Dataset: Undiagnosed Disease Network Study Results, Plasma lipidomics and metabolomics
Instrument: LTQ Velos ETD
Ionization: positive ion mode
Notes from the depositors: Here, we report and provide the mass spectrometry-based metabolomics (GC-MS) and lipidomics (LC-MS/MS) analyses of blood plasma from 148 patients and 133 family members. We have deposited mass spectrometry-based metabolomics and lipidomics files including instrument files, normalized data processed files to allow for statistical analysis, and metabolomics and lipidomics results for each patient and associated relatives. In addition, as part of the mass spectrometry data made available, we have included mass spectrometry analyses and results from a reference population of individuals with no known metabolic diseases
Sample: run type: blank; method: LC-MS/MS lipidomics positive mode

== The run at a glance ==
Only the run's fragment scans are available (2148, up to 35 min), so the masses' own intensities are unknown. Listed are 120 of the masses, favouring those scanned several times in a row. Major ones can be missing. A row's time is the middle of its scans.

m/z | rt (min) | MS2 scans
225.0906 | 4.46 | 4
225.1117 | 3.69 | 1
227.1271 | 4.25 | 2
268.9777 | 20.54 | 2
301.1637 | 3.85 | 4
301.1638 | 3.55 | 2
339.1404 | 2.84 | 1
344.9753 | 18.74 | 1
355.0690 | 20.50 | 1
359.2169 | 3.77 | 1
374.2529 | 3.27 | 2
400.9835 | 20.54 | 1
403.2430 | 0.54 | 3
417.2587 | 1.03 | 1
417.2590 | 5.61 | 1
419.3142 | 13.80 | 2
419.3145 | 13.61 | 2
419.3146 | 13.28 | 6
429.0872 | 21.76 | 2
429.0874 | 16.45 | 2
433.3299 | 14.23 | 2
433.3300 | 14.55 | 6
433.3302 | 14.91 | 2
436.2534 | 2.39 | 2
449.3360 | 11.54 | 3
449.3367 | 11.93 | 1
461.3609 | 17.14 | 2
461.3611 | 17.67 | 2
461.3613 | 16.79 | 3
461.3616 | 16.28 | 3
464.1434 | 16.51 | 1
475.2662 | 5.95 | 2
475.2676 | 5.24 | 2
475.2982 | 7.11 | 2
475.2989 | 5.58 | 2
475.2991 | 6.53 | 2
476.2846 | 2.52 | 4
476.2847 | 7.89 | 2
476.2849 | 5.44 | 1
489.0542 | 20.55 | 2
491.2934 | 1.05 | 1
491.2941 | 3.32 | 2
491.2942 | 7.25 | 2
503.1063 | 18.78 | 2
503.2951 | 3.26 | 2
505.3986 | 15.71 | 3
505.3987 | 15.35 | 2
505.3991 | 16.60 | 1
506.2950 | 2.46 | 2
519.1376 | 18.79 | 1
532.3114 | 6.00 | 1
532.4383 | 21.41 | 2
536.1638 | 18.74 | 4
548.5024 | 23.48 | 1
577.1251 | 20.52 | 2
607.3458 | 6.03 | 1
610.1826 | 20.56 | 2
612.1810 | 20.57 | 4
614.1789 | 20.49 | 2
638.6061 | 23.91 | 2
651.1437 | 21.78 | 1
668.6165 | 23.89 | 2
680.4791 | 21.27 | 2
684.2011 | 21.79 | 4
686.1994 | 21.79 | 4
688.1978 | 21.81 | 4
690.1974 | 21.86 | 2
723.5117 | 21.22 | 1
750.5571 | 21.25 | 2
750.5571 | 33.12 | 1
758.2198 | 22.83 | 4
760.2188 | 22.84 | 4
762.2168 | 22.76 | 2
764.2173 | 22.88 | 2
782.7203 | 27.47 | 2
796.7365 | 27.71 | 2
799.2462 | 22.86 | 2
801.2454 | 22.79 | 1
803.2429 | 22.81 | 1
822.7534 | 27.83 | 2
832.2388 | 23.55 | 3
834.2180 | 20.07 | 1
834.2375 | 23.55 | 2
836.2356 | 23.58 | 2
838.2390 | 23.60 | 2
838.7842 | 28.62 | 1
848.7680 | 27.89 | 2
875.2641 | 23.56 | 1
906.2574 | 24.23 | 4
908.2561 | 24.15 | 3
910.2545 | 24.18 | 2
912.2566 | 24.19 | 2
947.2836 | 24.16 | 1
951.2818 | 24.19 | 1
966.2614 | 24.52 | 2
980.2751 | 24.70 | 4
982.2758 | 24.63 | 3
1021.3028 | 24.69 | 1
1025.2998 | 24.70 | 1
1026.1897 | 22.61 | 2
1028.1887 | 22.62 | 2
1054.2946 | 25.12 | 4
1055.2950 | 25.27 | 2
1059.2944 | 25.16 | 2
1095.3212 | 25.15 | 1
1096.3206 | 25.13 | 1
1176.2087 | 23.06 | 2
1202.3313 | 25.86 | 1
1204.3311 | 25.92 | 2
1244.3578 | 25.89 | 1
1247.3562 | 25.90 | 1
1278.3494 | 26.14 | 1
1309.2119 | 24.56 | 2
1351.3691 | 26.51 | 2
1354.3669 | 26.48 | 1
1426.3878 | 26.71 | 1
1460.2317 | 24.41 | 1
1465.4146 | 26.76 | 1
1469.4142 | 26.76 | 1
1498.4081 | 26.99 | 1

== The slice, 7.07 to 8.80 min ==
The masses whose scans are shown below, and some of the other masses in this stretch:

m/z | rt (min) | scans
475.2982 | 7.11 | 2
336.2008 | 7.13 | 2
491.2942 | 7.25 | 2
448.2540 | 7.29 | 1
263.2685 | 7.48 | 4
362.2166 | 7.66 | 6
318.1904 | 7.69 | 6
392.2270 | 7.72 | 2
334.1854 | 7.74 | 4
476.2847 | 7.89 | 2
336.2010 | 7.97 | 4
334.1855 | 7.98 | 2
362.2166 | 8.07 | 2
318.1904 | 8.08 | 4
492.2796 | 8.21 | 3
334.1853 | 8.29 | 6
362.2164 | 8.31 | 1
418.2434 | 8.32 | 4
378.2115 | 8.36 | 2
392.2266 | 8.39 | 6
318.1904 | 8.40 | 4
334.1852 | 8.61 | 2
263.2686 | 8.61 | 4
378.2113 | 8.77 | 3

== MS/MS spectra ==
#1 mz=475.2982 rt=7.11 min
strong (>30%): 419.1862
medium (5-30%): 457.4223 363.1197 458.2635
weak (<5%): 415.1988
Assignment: The ion is C28H44O4P+. A better scan would help confirm this. Much of the strong signal is not assigned to this ion.

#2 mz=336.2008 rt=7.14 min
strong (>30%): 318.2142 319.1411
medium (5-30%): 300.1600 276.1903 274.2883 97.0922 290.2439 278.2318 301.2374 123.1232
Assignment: Tentative composition C15H30NO7+. This ion alone may not settle the call.

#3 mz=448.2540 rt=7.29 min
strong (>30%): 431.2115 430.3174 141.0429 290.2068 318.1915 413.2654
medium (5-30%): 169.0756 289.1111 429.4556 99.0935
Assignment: No confident formula. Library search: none.

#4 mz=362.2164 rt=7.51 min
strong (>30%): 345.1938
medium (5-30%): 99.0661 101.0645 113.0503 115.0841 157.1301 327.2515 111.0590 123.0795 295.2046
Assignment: The ion is C17H32NO7+. A better scan would help confirm this.

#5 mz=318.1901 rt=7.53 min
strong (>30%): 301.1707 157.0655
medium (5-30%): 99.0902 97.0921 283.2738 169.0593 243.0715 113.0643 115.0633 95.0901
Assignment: The ion is C15H28NO6+. A better scan would help confirm this.

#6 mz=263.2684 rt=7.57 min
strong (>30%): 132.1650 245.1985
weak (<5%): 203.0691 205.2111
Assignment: Tentative composition C14H35N2O2+. A better scan would help confirm this. Much of the strong signal is not assigned to this ion.

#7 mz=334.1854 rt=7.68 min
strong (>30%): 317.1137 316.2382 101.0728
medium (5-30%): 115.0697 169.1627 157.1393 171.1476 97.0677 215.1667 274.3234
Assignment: Tentative composition C15H28NO7+. A better scan would help confirm this.

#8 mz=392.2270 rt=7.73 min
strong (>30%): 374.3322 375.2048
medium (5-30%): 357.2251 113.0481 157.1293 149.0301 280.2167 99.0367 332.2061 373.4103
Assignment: Tentative composition C18H34NO8+. A better scan would help confirm this.

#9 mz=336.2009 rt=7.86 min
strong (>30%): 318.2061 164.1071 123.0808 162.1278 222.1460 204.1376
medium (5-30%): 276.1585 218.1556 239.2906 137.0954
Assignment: Tentative composition C15H30NO7+. This ion alone may not settle the call. (p = 0.87).
Fragment ions: 123.0808 C8H11O+; 137.0954 C9H13O+; 162.1278 C11H16N+; 164.1071 C10H14NO+; 204.1376 C13H18NO+

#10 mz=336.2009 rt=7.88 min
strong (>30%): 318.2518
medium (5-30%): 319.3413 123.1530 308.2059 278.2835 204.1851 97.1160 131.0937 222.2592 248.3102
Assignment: Tentative composition C15H30NO7+. This ion alone may not settle the call.

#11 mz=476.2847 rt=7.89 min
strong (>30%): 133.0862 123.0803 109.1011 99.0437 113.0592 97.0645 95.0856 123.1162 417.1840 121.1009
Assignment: Fragments with one fitting formula: 123.1162 C9H15+, 121.1009 C9H13+, 109.1011 C8H13+, 95.0856 C7H11+. No confident formula. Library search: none.

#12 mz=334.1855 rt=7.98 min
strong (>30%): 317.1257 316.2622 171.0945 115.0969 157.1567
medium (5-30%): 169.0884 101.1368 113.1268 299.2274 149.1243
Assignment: The ion is C15H28NO7+. A better scan would help confirm this.

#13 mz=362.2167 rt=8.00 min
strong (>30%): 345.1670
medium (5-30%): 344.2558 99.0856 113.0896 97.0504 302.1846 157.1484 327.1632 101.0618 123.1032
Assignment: The ion is C17H32NO7+. A better scan would help confirm this.

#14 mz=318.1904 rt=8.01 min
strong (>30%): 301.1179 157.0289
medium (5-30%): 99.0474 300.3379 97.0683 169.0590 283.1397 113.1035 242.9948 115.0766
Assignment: The ion is C15H28NO6+. A better scan would help confirm this. Much of the strong signal is not assigned to this ion.

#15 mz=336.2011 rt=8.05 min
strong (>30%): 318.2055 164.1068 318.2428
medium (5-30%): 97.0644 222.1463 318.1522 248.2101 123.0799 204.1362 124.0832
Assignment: Tentative composition C15H30NO7+. This ion alone may not settle the call.

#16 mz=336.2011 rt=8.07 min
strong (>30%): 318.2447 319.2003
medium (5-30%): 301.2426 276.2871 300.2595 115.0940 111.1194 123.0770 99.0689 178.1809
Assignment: Tentative composition C15H30NO7+. This ion alone may not settle the call.

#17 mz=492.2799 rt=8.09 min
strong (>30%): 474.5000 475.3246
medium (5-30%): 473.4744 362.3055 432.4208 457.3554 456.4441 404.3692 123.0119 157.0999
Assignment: Tentative composition C23H42NO10+. A better scan would help confirm this.

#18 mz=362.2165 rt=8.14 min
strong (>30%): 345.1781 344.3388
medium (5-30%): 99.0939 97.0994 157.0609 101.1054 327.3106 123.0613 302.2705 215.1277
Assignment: The ion is C17H32NO7+. A better scan would help confirm this.

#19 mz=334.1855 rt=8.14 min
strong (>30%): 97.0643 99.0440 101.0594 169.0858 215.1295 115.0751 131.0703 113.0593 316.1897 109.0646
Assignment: The ion is C15H28NO7+. A better scan would help confirm this. (p = 0.93).
Fragment ions: 97.0643 C6H9O+; 99.0440 C5H7O2+; 101.0594 C5H9O2+; 109.0646 C7H9O+; 113.0593 C6H9O2+; 115.0751 C6H11O2+; 131.0703 C6H11O3+; 169.0858 C9H13O3+; 215.1295 C14H17NO+•

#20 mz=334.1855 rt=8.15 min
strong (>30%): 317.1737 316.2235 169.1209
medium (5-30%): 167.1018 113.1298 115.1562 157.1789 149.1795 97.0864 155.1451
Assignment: The ion is C15H28NO7+. A better scan would help confirm this.

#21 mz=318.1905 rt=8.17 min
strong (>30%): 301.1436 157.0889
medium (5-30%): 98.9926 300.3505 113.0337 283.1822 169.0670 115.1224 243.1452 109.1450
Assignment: The ion is C15H28NO6+. A better scan would help confirm this. Much of the strong signal is not assigned to this ion.

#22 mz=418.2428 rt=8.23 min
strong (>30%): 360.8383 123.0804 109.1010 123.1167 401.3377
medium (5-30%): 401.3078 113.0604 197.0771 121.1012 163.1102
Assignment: Fragments with one fitting formula: 123.1167 C9H15+, 121.1012 C9H13+, 113.0604 C6H9O2+, 109.1010 C8H13+. No confident formula. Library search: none.

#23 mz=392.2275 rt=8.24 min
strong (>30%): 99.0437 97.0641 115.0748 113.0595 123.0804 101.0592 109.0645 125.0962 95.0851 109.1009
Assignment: Tentative composition C18H34NO8+. (p = 0.64).
Fragment ions: 95.0851 C7H11+; 97.0641 C6H9O+; 99.0437 C5H7O2+; 101.0592 C5H9O2+; 109.0645 C7H9O+; 109.1009 C8H13+; 113.0595 C6H9O2+; 115.0748 C6H11O2+; 123.0804 C8H11O+; 125.0962 C8H13O+

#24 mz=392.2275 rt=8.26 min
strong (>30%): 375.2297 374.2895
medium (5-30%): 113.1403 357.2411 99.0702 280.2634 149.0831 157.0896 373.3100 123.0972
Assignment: Tentative composition C18H34NO8+. A better scan would help confirm this.

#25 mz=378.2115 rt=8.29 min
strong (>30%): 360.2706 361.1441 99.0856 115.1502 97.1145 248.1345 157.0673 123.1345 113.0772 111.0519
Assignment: No confident formula. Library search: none.

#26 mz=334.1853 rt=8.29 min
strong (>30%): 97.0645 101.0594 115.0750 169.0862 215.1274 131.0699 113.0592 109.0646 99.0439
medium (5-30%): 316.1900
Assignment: Tentative composition C15H28NO7+. The call may need more than this one scan. (p = 0.81).
Fragment ions: 97.0645 C6H9O+; 99.0439 C5H7O2+; 101.0594 C5H9O2+; 109.0646 C7H9O+; 113.0592 C6H9O2+; 115.0750 C6H11O2+; 131.0699 C6H11O3+; 169.0862 C9H13O3+; 215.1274 C11H19O4+

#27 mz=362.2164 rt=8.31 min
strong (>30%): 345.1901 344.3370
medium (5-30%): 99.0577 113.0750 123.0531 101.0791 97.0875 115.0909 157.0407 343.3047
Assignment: Ion C17H32NO7+, likely [M+NH4]+ of C17H28O7; structure open. A better scan would help confirm this. (p = 0.75).
Fragment ions: 345.1901 C17H29O7+ loss of NH3

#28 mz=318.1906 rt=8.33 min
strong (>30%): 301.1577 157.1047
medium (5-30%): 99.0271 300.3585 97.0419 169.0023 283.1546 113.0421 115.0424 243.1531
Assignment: The ion is C15H28NO6+. A better scan would help confirm this. Much of the strong signal is not assigned to this ion.

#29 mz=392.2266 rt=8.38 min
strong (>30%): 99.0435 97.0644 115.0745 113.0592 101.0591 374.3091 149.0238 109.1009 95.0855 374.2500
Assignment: Tentative composition C18H34NO8+. (p = 0.64).
Fragment ions: 95.0855 C7H11+; 97.0644 C6H9O+; 99.0435 C5H7O2+; 101.0591 C5H9O2+; 109.1009 C8H13+; 113.0592 C6H9O2+; 115.0745 C6H11O2+; 149.0238 C8H5O3+

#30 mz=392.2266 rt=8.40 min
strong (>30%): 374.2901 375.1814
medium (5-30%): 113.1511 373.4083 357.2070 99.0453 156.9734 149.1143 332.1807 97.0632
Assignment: Tentative composition C18H34NO8+. A better scan would help confirm this.

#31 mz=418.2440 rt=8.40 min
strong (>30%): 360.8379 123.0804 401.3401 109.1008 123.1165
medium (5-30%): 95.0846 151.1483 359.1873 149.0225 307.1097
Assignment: Fragments with one fitting formula: 151.1483 C11H19+, 123.1165 C9H15+, 109.1008 C8H13+. No confident formula. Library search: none.

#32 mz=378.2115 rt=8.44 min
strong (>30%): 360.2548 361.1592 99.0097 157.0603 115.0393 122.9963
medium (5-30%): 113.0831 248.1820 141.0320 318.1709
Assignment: Fragments with one fitting formula: 157.0603 C6H9N2O3+, 115.0393 C5H7O3+. No confident formula. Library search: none.

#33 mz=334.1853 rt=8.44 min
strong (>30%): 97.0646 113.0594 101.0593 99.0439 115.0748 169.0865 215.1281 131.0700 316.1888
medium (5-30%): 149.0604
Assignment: Tentative composition C15H28NO7+. The call may need more than this one scan. (p = 0.82).
Fragment ions: 97.0646 C6H9O+; 99.0439 C5H7O2+; 101.0593 C5H9O2+; 113.0594 C6H9O2+; 115.0748 C6H11O2+; 131.0700 C6H11O3+; 149.0604 C9H9O2+; 169.0865 C9H13O3+; 215.1281 C11H19O4+

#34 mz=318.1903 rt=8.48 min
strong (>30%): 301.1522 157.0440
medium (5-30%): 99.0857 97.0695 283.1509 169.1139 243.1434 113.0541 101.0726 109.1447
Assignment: The ion is C15H28NO6+. A better scan would help confirm this.

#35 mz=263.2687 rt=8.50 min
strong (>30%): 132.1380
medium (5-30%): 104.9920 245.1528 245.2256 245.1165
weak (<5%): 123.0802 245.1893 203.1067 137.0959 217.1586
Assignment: Tentative composition C14H35N2O2+. (p = 0.74).
Fragment ions: 132.1380 C7H18NO+

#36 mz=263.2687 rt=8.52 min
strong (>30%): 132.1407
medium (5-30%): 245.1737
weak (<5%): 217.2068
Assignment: Tentative composition C14H35N2O2+. A better scan would help confirm this. Much of the strong signal is not assigned to this ion.

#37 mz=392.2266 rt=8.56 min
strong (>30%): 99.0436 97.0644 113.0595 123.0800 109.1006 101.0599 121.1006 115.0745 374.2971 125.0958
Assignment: Tentative composition C18H34NO8+. (p = 0.64).
Fragment ions: 97.0644 C6H9O+; 99.0436 C5H7O2+; 101.0599 C5H9O2+; 109.1006 C8H13+; 113.0595 C6H9O2+; 115.0745 C6H11O2+; 121.1006 C9H13+; 123.0800 C8H11O+; 125.0958 C8H13O+

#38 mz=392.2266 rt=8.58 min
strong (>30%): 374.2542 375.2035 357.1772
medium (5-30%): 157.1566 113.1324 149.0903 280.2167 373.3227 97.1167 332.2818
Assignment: Tentative composition C18H34NO8+. A better scan would help confirm this.

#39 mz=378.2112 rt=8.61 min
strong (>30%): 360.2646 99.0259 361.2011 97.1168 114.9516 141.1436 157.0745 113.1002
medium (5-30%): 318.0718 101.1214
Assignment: Tentative composition C17H32NO8+. A better scan would help confirm this.

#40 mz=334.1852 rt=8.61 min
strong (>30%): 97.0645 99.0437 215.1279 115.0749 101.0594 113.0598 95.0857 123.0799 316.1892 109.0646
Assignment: Tentative composition C15H28NO7+. The call may need more than this one scan. (p = 0.82).
Fragment ions: 95.0857 C7H11+; 97.0645 C6H9O+; 99.0437 C5H7O2+; 101.0594 C5H9O2+; 109.0646 C7H9O+; 113.0598 C6H9O2+; 115.0749 C6H11O2+; 123.0799 C8H11O+; 215.1279 C11H19O4+

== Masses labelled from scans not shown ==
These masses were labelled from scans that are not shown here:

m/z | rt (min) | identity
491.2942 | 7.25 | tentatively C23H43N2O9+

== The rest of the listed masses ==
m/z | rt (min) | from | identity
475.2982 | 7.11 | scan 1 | probably C28H44O4P+ (the spectrum may be mixed)
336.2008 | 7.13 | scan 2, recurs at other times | tentatively C15H30NO7+ (perhaps background, or a peak's tail)
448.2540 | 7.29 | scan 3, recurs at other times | no label (perhaps background, or a peak's tail)
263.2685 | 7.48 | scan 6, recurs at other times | tentatively C14H35N2O2+ (the spectrum may be mixed) (perhaps background, or a peak's tail)
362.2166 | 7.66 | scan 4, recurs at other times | probably C17H32NO7+ (perhaps background, or a peak's tail)
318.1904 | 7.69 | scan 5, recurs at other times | probably C15H28NO6+ (perhaps background, or a peak's tail)
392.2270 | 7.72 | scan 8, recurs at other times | tentatively C18H34NO8+ (perhaps background, or a peak's tail)
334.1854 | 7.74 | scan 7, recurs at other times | tentatively C15H28NO7+ (perhaps background, or a peak's tail)
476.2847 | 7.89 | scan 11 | no label
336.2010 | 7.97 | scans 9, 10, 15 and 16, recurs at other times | tentatively C15H30NO7+ (perhaps background, or a peak's tail)
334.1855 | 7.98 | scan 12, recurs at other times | probably C15H28NO7+ (perhaps background, or a peak's tail)
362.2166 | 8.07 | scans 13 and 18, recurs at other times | probably C17H32NO7+ (perhaps background, or a peak's tail)
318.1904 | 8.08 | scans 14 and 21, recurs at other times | probably C15H28NO6+ (the spectrum may be mixed) (perhaps background, or a peak's tail)
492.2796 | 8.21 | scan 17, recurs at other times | tentatively C23H42NO10+ (perhaps background, or a peak's tail)
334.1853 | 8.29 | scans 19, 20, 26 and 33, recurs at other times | probably C15H28NO7+ (perhaps background, or a peak's tail)
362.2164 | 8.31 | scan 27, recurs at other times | probably C17H28O7 [M+NH4]+ (perhaps background, or a peak's tail)
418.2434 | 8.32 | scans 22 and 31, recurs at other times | no label (perhaps background, or a peak's tail)
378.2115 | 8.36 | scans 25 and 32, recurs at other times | no label (perhaps background, or a peak's tail)
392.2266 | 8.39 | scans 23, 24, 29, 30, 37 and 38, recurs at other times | tentatively C18H34NO8+ (perhaps background, or a peak's tail)
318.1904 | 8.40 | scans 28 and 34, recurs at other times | probably C15H28NO6+ (the spectrum may be mixed) (perhaps background, or a peak's tail)
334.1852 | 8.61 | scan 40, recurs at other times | tentatively C15H28NO7+ (perhaps background, or a peak's tail)
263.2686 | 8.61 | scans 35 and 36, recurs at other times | tentatively C14H35N2O2+ (perhaps background, or a peak's tail)
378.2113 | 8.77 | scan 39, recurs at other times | tentatively C17H32NO8+ (perhaps background, or a peak's tail)